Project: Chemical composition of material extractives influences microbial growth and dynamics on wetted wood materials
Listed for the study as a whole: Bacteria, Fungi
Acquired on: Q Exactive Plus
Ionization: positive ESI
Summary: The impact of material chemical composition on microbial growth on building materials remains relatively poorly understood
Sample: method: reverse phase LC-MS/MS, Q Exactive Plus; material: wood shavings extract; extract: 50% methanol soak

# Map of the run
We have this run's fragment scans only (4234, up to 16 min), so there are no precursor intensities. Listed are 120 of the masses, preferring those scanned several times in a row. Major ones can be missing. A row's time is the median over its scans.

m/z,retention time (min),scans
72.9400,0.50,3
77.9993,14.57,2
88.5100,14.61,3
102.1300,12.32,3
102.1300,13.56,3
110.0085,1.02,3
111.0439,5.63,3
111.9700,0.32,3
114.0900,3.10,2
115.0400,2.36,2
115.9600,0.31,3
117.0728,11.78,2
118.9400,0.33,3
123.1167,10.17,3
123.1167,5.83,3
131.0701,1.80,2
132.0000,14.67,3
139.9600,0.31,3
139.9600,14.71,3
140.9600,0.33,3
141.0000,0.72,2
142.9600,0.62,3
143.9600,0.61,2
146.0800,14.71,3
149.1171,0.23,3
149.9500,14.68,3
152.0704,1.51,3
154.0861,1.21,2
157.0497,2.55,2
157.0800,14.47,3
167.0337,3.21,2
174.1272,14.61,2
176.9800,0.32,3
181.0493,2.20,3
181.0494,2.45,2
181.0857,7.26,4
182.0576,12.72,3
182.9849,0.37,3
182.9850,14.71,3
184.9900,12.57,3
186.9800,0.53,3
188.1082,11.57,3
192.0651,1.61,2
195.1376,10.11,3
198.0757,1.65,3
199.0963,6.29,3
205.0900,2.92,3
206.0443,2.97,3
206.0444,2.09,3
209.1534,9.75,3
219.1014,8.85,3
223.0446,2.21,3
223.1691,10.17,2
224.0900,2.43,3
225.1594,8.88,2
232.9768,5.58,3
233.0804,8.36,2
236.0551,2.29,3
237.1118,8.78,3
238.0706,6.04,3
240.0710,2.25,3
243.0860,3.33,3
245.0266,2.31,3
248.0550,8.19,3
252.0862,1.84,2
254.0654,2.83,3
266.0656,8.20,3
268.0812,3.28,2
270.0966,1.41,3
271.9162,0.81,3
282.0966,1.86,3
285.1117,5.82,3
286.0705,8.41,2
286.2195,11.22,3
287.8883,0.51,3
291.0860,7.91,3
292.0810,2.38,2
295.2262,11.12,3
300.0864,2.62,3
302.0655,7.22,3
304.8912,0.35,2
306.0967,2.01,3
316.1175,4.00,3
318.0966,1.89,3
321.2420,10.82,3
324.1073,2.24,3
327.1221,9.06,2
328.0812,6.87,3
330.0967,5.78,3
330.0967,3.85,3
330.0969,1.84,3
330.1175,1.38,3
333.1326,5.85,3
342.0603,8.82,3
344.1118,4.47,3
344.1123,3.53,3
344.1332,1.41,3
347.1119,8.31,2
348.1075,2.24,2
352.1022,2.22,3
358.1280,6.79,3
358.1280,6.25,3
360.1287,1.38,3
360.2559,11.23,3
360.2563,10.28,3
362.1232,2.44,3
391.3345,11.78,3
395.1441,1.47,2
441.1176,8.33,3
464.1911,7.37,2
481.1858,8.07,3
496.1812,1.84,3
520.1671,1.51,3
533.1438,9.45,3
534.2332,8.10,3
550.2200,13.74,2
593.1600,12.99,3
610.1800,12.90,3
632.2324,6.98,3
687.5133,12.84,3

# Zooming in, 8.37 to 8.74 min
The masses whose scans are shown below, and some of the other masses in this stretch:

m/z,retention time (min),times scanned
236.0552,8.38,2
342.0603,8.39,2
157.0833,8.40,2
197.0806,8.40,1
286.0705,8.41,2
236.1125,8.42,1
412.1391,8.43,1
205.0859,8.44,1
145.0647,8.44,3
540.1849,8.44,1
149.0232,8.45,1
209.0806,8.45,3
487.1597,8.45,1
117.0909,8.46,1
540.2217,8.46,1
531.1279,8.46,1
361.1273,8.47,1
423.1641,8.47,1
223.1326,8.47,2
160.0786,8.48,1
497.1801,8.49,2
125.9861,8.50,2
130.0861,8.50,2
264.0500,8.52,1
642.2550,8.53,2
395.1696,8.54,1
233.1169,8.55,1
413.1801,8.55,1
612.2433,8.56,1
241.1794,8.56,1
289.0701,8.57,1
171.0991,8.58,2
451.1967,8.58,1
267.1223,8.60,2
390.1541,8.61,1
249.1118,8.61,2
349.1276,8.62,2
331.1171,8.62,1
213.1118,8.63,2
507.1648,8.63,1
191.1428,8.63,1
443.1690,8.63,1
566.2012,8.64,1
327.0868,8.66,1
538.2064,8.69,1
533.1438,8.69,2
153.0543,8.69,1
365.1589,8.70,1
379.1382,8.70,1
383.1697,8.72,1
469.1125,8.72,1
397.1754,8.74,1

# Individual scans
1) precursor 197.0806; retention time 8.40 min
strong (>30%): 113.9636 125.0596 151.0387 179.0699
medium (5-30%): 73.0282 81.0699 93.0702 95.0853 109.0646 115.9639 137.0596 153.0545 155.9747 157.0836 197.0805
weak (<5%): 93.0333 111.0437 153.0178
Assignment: [M+H]+ of C10H12O4; best candidate, uncertain: beta-Hydroxypropiovanillone, COc1cc(C(=O)CCO)ccc1O.
Fragment ions:
197.0805 = precursor
179.0699 = C10H11O3+ (loss of H2O)
153.0545 = C8H9O3+ (loss of C2H4O)
151.0387 = C8H7O3+ (loss of C2H6O)
137.0596 = C8H9O2+ (loss of C2H4O2)
125.0596 = C7H9O2+ (loss of C3H4O2)
111.0437 = C6H7O2+ (loss of C4H6O2)
109.0646 = C7H9O+ (loss of C3H4O3)
95.0853 = C7H11+
93.0702 = C7H9+
93.0333 = C6H5O+
81.0699 = C6H9+
73.0282 = C3H5O2+
Possible structures for C10H12O4 [M+H]+ (probability):
beta-Hydroxypropiovanillone, COc1cc(C(=O)CCO)ccc1O, p=0.64
2,4'-dihydroxy-3'-methoxypropiophenone, COc1cc(C(=O)C(C)O)ccc1O, p=0.03
other, p=0.33

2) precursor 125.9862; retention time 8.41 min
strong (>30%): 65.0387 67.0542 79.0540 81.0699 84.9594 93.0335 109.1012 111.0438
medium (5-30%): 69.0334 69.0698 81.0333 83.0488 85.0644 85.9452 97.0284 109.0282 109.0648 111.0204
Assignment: Unassigned.

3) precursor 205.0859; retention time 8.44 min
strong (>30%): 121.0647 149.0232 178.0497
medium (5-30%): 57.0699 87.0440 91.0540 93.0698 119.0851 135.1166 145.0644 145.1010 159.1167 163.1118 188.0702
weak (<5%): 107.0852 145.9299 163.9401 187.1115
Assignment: Best ion formula, uncertain: C12H13O3+.
Fragment ions:
149.0232 = C8H5O3+ (loss of C4H8)
145.0644 = C10H9O+ (loss of C2H4O2)
121.0647 = C8H9O+ (loss of C4H4O2)
119.0851 = C9H11+ (loss of C3H2O3)
93.0698 = C7H9+
91.0540 = C7H7+
87.0440 = C4H7O2+
57.0699 = C4H9+

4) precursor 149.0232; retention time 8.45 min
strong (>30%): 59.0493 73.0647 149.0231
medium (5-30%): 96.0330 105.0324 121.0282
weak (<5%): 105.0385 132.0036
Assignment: Best ion formula, uncertain: C8H5O3+. A better scan would help confirm this.

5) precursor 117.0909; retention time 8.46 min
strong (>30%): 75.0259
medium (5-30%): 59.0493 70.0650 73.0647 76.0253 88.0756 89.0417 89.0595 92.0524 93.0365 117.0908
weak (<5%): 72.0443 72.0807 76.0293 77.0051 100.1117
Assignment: Ion formula C6H13O2+; adduct and structure open. This ion alone may not settle the call. Some main peaks are unassigned, so the spectrum may be mixed.

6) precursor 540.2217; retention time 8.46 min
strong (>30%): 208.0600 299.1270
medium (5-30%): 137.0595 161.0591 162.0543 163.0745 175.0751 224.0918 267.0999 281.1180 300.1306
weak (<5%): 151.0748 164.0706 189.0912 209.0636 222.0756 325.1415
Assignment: Formula candidates: C29H34NO9+, score 0.50.

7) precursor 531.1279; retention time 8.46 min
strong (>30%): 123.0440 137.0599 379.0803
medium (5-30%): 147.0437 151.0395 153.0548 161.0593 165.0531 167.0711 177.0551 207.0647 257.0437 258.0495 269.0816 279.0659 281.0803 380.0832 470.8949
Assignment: Likely formula C29H22O10 ([M+H]+, ion C29H23O10+).
Fragment ions:
379.0803 = C21H15O7+
281.0803 = C17H13O4+
279.0659 = C17H11O4+
269.0816 = C16H13O4+
257.0437 = C14H9O5+
207.0647 = C11H11O4+
177.0551 = C10H9O3+
161.0593 = C10H9O2+
153.0548 = C8H9O3+
151.0395 = C8H7O3+
147.0437 = C9H7O2+
137.0599 = C8H9O2+
123.0440 = C7H7O2+
Possible structures for C29H22O10 [M+H]+ (probability):
Oc1cc(O)cc(-c2c(-c3ccc(O)cc3O)oc3c4c(cc(O)c23)OC(c2ccc(O)c(O)c2)C(O)C4)c1 (in silico), p=0.05
O=C1c2c(cc(O)c3c2OC(c2ccc(O)cc2)C3c2cc(O)cc(O)c2)OC(c2ccc(O)c(O)c2)C1O, p=0.04
Oc1cc(O)cc(-c2c(-c3ccc(O)c(O)c3)oc3c4c(cc(O)c23)OC(c2ccc(O)c(O)c2)C(O)C4)c1 (in silico), p=0.04
other, p=0.87

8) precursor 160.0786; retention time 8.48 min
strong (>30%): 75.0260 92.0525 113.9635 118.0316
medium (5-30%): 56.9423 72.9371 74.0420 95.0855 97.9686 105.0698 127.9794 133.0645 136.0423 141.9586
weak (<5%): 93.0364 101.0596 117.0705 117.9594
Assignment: Neutral losses: C3H6 to 118.0316. Fragments with one fitting formula: 95.0855 C7H11+.

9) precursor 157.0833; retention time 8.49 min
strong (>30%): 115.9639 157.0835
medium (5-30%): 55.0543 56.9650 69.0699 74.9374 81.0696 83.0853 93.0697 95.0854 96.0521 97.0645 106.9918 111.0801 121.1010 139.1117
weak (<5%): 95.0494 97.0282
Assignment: Ion formula C6H14NaO3+; adduct and structure open. This ion alone may not settle the call.

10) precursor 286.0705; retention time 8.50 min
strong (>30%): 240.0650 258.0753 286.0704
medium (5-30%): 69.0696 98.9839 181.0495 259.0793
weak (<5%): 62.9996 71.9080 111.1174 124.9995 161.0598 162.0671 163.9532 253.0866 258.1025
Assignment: Likely formula C15H11NO5 ([M+H]+, ion C15H12NO5+).
Fragment ions:
286.0704 = precursor
258.0753 = C14H12NO4+ (loss of CO)
240.0650 = C14H10NO3+ (loss of CH2O2)
181.0495 = C9H9O4+

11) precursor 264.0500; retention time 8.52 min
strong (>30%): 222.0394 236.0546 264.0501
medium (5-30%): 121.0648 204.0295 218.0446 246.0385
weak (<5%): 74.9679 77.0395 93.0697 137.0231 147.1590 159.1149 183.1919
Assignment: Likely formula C12H9NO6 ([M+H]+, ion C12H10NO6+).
Fragment ions:
264.0501 = precursor
246.0385 = C12H8NO5+ (loss of H2O)
236.0546 = C11H10NO5+ (loss of CO)
222.0394 = C10H8NO5+ (loss of C2H2O)
218.0446 = C11H8NO4+ (loss of CH2O2)
204.0295 = C10H6NO4+ (loss of C2H4O2)

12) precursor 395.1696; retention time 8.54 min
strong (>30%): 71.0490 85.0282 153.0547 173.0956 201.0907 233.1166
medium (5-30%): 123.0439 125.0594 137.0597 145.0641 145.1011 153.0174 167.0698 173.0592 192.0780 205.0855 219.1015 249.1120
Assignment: Ion formula C20H27O8+; adduct and structure open.
Fragment ions:
249.1120 = C14H17O4+
233.1166 = C14H17O3+
219.1015 = C13H15O3+
205.0855 = C12H13O3+
201.0907 = C13H13O2+
192.0780 = C11H12O3+•
173.0956 = C12H13O+
173.0592 = C11H9O2+
167.0698 = C9H11O3+
153.0547 = C8H9O3+
153.0174 = C7H5O4+
145.1011 = C11H13+
145.0641 = C10H9O+
137.0597 = C8H9O2+
125.0594 = C7H9O2+
123.0439 = C7H7O2+
85.0282 = C4H5O2+
71.0490 = C4H7O+

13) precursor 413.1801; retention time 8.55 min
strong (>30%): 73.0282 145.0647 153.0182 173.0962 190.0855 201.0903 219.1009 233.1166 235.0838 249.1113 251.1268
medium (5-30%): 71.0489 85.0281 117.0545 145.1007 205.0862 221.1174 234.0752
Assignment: Best ion formula, uncertain: C20H29O9+.
Fragment ions:
251.1268 = C14H19O4+
249.1113 = C14H17O4+
233.1166 = C14H17O3+
221.1174 = C13H17O3+
219.1009 = C13H15O3+
205.0862 = C12H13O3+
201.0903 = C13H13O2+
173.0962 = C12H13O+
153.0182 = C7H5O4+
145.1007 = C11H13+
145.0647 = C10H9O+
117.0545 = C5H9O3+
85.0281 = C4H5O2+
73.0282 = C3H5O2+
71.0489 = C4H7O+

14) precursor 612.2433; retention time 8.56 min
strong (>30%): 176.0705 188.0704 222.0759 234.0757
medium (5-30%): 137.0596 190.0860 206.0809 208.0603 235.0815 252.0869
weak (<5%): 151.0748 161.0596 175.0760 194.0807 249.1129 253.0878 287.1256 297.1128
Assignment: Best ion formula, uncertain: C30H39NNaO11+. This ion alone may not settle the call.
Fragment ions:
252.0869 = C12H14NO5+
234.0757 = C12H12NO4+
222.0759 = C11H12NO4+
208.0603 = C10H10NO4+
206.0809 = C11H12NO3+
194.0807 = C10H12NO3+
190.0860 = C11H12NO2+
188.0704 = C11H10NO2+
176.0705 = C10H10NO2+
161.0596 = C10H9O2+
137.0596 = C8H9O2+

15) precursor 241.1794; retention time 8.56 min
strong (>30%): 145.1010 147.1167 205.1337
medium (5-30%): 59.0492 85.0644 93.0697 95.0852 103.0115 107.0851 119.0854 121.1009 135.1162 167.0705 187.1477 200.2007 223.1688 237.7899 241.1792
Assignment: Best ion formula, uncertain: C14H25O3+. Some main peaks are unassigned, so the spectrum may be mixed.

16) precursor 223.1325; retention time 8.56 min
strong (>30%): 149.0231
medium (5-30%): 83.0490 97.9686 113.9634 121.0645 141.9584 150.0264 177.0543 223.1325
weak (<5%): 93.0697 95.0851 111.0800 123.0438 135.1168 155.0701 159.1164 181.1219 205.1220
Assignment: Likely formula C13H18O3 ([M+H]+, ion C13H19O3+). Some main peaks are unassigned, so the spectrum may be mixed.

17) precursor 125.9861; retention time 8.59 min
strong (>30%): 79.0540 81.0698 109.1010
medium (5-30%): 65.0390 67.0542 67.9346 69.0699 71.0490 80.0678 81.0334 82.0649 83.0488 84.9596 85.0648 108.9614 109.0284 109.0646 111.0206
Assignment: No confident match or formula.

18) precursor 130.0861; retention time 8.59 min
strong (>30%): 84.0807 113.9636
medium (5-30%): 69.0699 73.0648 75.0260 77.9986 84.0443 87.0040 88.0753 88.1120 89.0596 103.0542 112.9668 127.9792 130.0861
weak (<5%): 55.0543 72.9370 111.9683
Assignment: Likely formula C6H11NO2 ([M+H]+, ion C6H12NO2+).

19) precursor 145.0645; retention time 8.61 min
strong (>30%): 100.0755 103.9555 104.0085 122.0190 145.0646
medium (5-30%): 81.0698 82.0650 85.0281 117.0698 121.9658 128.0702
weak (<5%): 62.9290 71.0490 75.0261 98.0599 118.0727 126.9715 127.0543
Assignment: Best ion formula, uncertain: C10H9O+. Possibly formed in the source. Some main peaks are unassigned, so the spectrum may be mixed.

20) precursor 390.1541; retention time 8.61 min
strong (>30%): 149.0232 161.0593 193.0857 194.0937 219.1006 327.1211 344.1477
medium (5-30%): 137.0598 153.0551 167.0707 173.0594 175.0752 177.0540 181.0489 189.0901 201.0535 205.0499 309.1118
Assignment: Ion formula C20H24NO7+; adduct and structure open.
Fragment ions:
344.1477 = C19H22NO5+ (loss of CH2O2)
327.1211 = C19H19O5+ (loss of CH5NO2)
309.1118 = C19H17O4+
219.1006 = C13H15O3+
205.0499 = C11H9O4+
201.0535 = C12H9O3+
194.0937 = C11H14O3+•
193.0857 = C11H13O3+
189.0901 = C12H13O2+
181.0489 = C9H9O4+
177.0540 = C10H9O3+
175.0752 = C11H11O2+
173.0594 = C11H9O2+
167.0707 = C9H11O3+
161.0593 = C10H9O2+
153.0551 = C8H9O3+
149.0232 = C8H5O3+
137.0598 = C8H9O2+

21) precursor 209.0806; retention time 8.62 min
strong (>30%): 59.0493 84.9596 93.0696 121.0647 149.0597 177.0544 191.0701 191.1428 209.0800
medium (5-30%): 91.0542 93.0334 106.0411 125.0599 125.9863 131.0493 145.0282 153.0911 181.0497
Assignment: Ion formula C11H13O4+; adduct and structure open.
Fragment ions:
209.0800 = precursor
191.0701 = C11H11O3+ (loss of H2O)
181.0497 = C9H9O4+ (loss of C2H4)
177.0544 = C10H9O3+ (loss of CH4O)
153.0911 = C9H13O2+ (loss of C2O2)
149.0597 = C9H9O2+ (loss of C2H4O2)
145.0282 = C9H5O2+
131.0493 = C9H7O+ (loss of C2H6O3)
125.0599 = C7H9O2+ (loss of C4H4O2)
121.0647 = C8H9O+ (loss of C3H4O3)
106.0411 = C7H6O+•
93.0696 = C7H9+
93.0334 = C6H5O+
91.0542 = C7H7+
59.0493 = C3H7O+
Possible structures for C11H12O4 [M+H]+ (probability):
Sinapaldehyde, COc1cc(C=CC=O)cc(OC)c1O, p=0.19
Methyl ferulate, COC(=O)C=Cc1ccc(O)c(OC)c1, p=0.06
other, p=0.75

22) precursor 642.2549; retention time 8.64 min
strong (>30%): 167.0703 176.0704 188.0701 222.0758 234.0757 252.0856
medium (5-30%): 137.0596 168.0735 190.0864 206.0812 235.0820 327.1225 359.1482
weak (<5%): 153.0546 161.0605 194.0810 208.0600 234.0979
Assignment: Formula candidates: C33H40NO12+, score 0.33.

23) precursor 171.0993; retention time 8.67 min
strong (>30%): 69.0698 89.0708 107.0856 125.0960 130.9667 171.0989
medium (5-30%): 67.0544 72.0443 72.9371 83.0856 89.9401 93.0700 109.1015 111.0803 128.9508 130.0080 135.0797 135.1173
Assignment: Not annotated.

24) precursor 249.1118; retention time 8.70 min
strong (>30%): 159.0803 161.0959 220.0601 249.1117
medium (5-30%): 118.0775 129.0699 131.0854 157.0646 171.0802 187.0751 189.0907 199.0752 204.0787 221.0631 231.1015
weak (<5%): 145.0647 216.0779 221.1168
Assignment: Ion formula C14H17O4+; adduct and structure open.
Fragment ions:
249.1117 = precursor
231.1015 = C14H15O3+ (loss of H2O)
221.1168 = C13H17O3+ (loss of CO)
216.0779 = C13H12O3+•
204.0787 = C12H12O3+•
199.0752 = C13H11O2+
189.0907 = C12H13O2+ (loss of C2H4O2)
187.0751 = C12H11O2+ (loss of C2H6O2)
171.0802 = C12H11O+ (loss of C2H6O3)
161.0959 = C11H13O+ (loss of C3H4O3)
159.0803 = C11H11O+ (loss of C3H6O3)
157.0646 = C11H9O+ (loss of C3H8O3)
145.0647 = C10H9O+
131.0854 = C10H11+
129.0699 = C10H9+
118.0775 = C9H10+•

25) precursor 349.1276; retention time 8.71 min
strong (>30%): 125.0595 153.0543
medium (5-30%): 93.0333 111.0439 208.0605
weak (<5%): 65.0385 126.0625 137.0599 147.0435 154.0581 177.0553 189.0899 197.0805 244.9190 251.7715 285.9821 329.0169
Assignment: Likely formula C18H20O7 ([M+H]+, ion C18H21O7+).
Fragment ions:
153.0543 = C8H9O3+
137.0599 = C8H9O2+
125.0595 = C7H9O2+
111.0439 = C6H7O2+
93.0333 = C6H5O+
65.0385 = C5H5+
Possible structures for C18H20O7 [M+H]+ (probability):
COc1cc(C(O)C(CO)Oc2ccc(C=O)cc2OC)ccc1O, p=0.17
COc1cc(C2Oc3cc(CO)cc(OC)c3OC2CO)ccc1O, p=0.05
other, p=0.78

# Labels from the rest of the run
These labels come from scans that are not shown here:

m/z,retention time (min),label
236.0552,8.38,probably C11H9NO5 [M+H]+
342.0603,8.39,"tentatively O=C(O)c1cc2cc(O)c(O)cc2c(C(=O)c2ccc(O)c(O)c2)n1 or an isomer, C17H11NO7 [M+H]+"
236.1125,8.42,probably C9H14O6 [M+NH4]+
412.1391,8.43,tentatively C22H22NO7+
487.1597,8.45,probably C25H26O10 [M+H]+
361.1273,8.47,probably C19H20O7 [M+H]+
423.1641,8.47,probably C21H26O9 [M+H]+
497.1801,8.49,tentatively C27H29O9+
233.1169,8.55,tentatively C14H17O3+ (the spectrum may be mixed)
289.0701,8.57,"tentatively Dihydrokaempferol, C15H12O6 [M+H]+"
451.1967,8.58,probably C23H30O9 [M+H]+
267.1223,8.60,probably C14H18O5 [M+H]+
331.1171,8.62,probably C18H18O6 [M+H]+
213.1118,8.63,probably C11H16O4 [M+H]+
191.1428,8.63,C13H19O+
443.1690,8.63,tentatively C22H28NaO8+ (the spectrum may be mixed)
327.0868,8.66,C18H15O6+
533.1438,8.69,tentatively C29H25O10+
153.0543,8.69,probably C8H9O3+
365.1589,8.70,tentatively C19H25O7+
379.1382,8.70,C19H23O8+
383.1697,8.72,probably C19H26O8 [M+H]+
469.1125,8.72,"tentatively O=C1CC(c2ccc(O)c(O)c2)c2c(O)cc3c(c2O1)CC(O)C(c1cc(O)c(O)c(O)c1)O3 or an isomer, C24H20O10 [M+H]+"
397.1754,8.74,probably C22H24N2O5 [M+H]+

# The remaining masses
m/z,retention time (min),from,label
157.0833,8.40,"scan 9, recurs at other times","probably C6H14NaO3+ (perhaps background, or a peak's tail)"
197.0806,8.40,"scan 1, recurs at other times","tentatively beta-Hydroxypropiovanillone, C10H12O4 [M+H]+ (perhaps background, or a peak's tail)"
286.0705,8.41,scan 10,probably C15H11NO5 [M+H]+
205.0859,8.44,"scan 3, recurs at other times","tentatively C12H13O3+ (perhaps background, or a peak's tail)"
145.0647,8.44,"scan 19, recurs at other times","tentatively C10H9O+ (the spectrum may be mixed) (perhaps background, or a peak's tail)"
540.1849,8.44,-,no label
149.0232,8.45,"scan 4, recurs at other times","tentatively C8H5O3+ (perhaps background, or a peak's tail)"
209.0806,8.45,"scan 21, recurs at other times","C11H13O4+ (perhaps background, or a peak's tail)"
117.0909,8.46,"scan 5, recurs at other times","probably C6H13O2+ (the spectrum may be mixed) (perhaps background, or a peak's tail)"
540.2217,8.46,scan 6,no label
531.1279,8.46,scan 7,probably C29H22O10 [M+H]+
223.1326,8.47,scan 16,probably C13H18O3 [M+H]+ (the spectrum may be mixed)
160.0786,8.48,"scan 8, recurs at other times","no label (perhaps background, or a peak's tail)"
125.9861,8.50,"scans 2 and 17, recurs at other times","no label (perhaps background, or a peak's tail)"
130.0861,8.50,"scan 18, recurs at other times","probably C6H11NO2 [M+H]+ (perhaps background, or a peak's tail)"
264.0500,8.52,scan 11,probably C12H9NO6 [M+H]+
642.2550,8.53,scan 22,no label
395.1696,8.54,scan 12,C20H27O8+
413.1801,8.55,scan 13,tentatively C20H29O9+
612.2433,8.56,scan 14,tentatively C30H39NNaO11+
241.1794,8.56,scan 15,tentatively C14H25O3+ (the spectrum may be mixed)
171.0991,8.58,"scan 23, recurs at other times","no label (perhaps background, or a peak's tail)"
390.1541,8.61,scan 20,C20H24NO7+
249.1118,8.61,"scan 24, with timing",probably [M+H-H2O]+ of the molecule that gives 267.1223 (C14H18O5)
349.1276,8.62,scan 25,probably C18H20O7 [M+H]+
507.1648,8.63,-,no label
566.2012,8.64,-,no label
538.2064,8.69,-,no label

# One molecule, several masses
- At 8.60 min, 2 masses probably come from one molecule, C14H18O5: 267.1223 [M+H]+ and 249.1118 [M+H-H2O]+.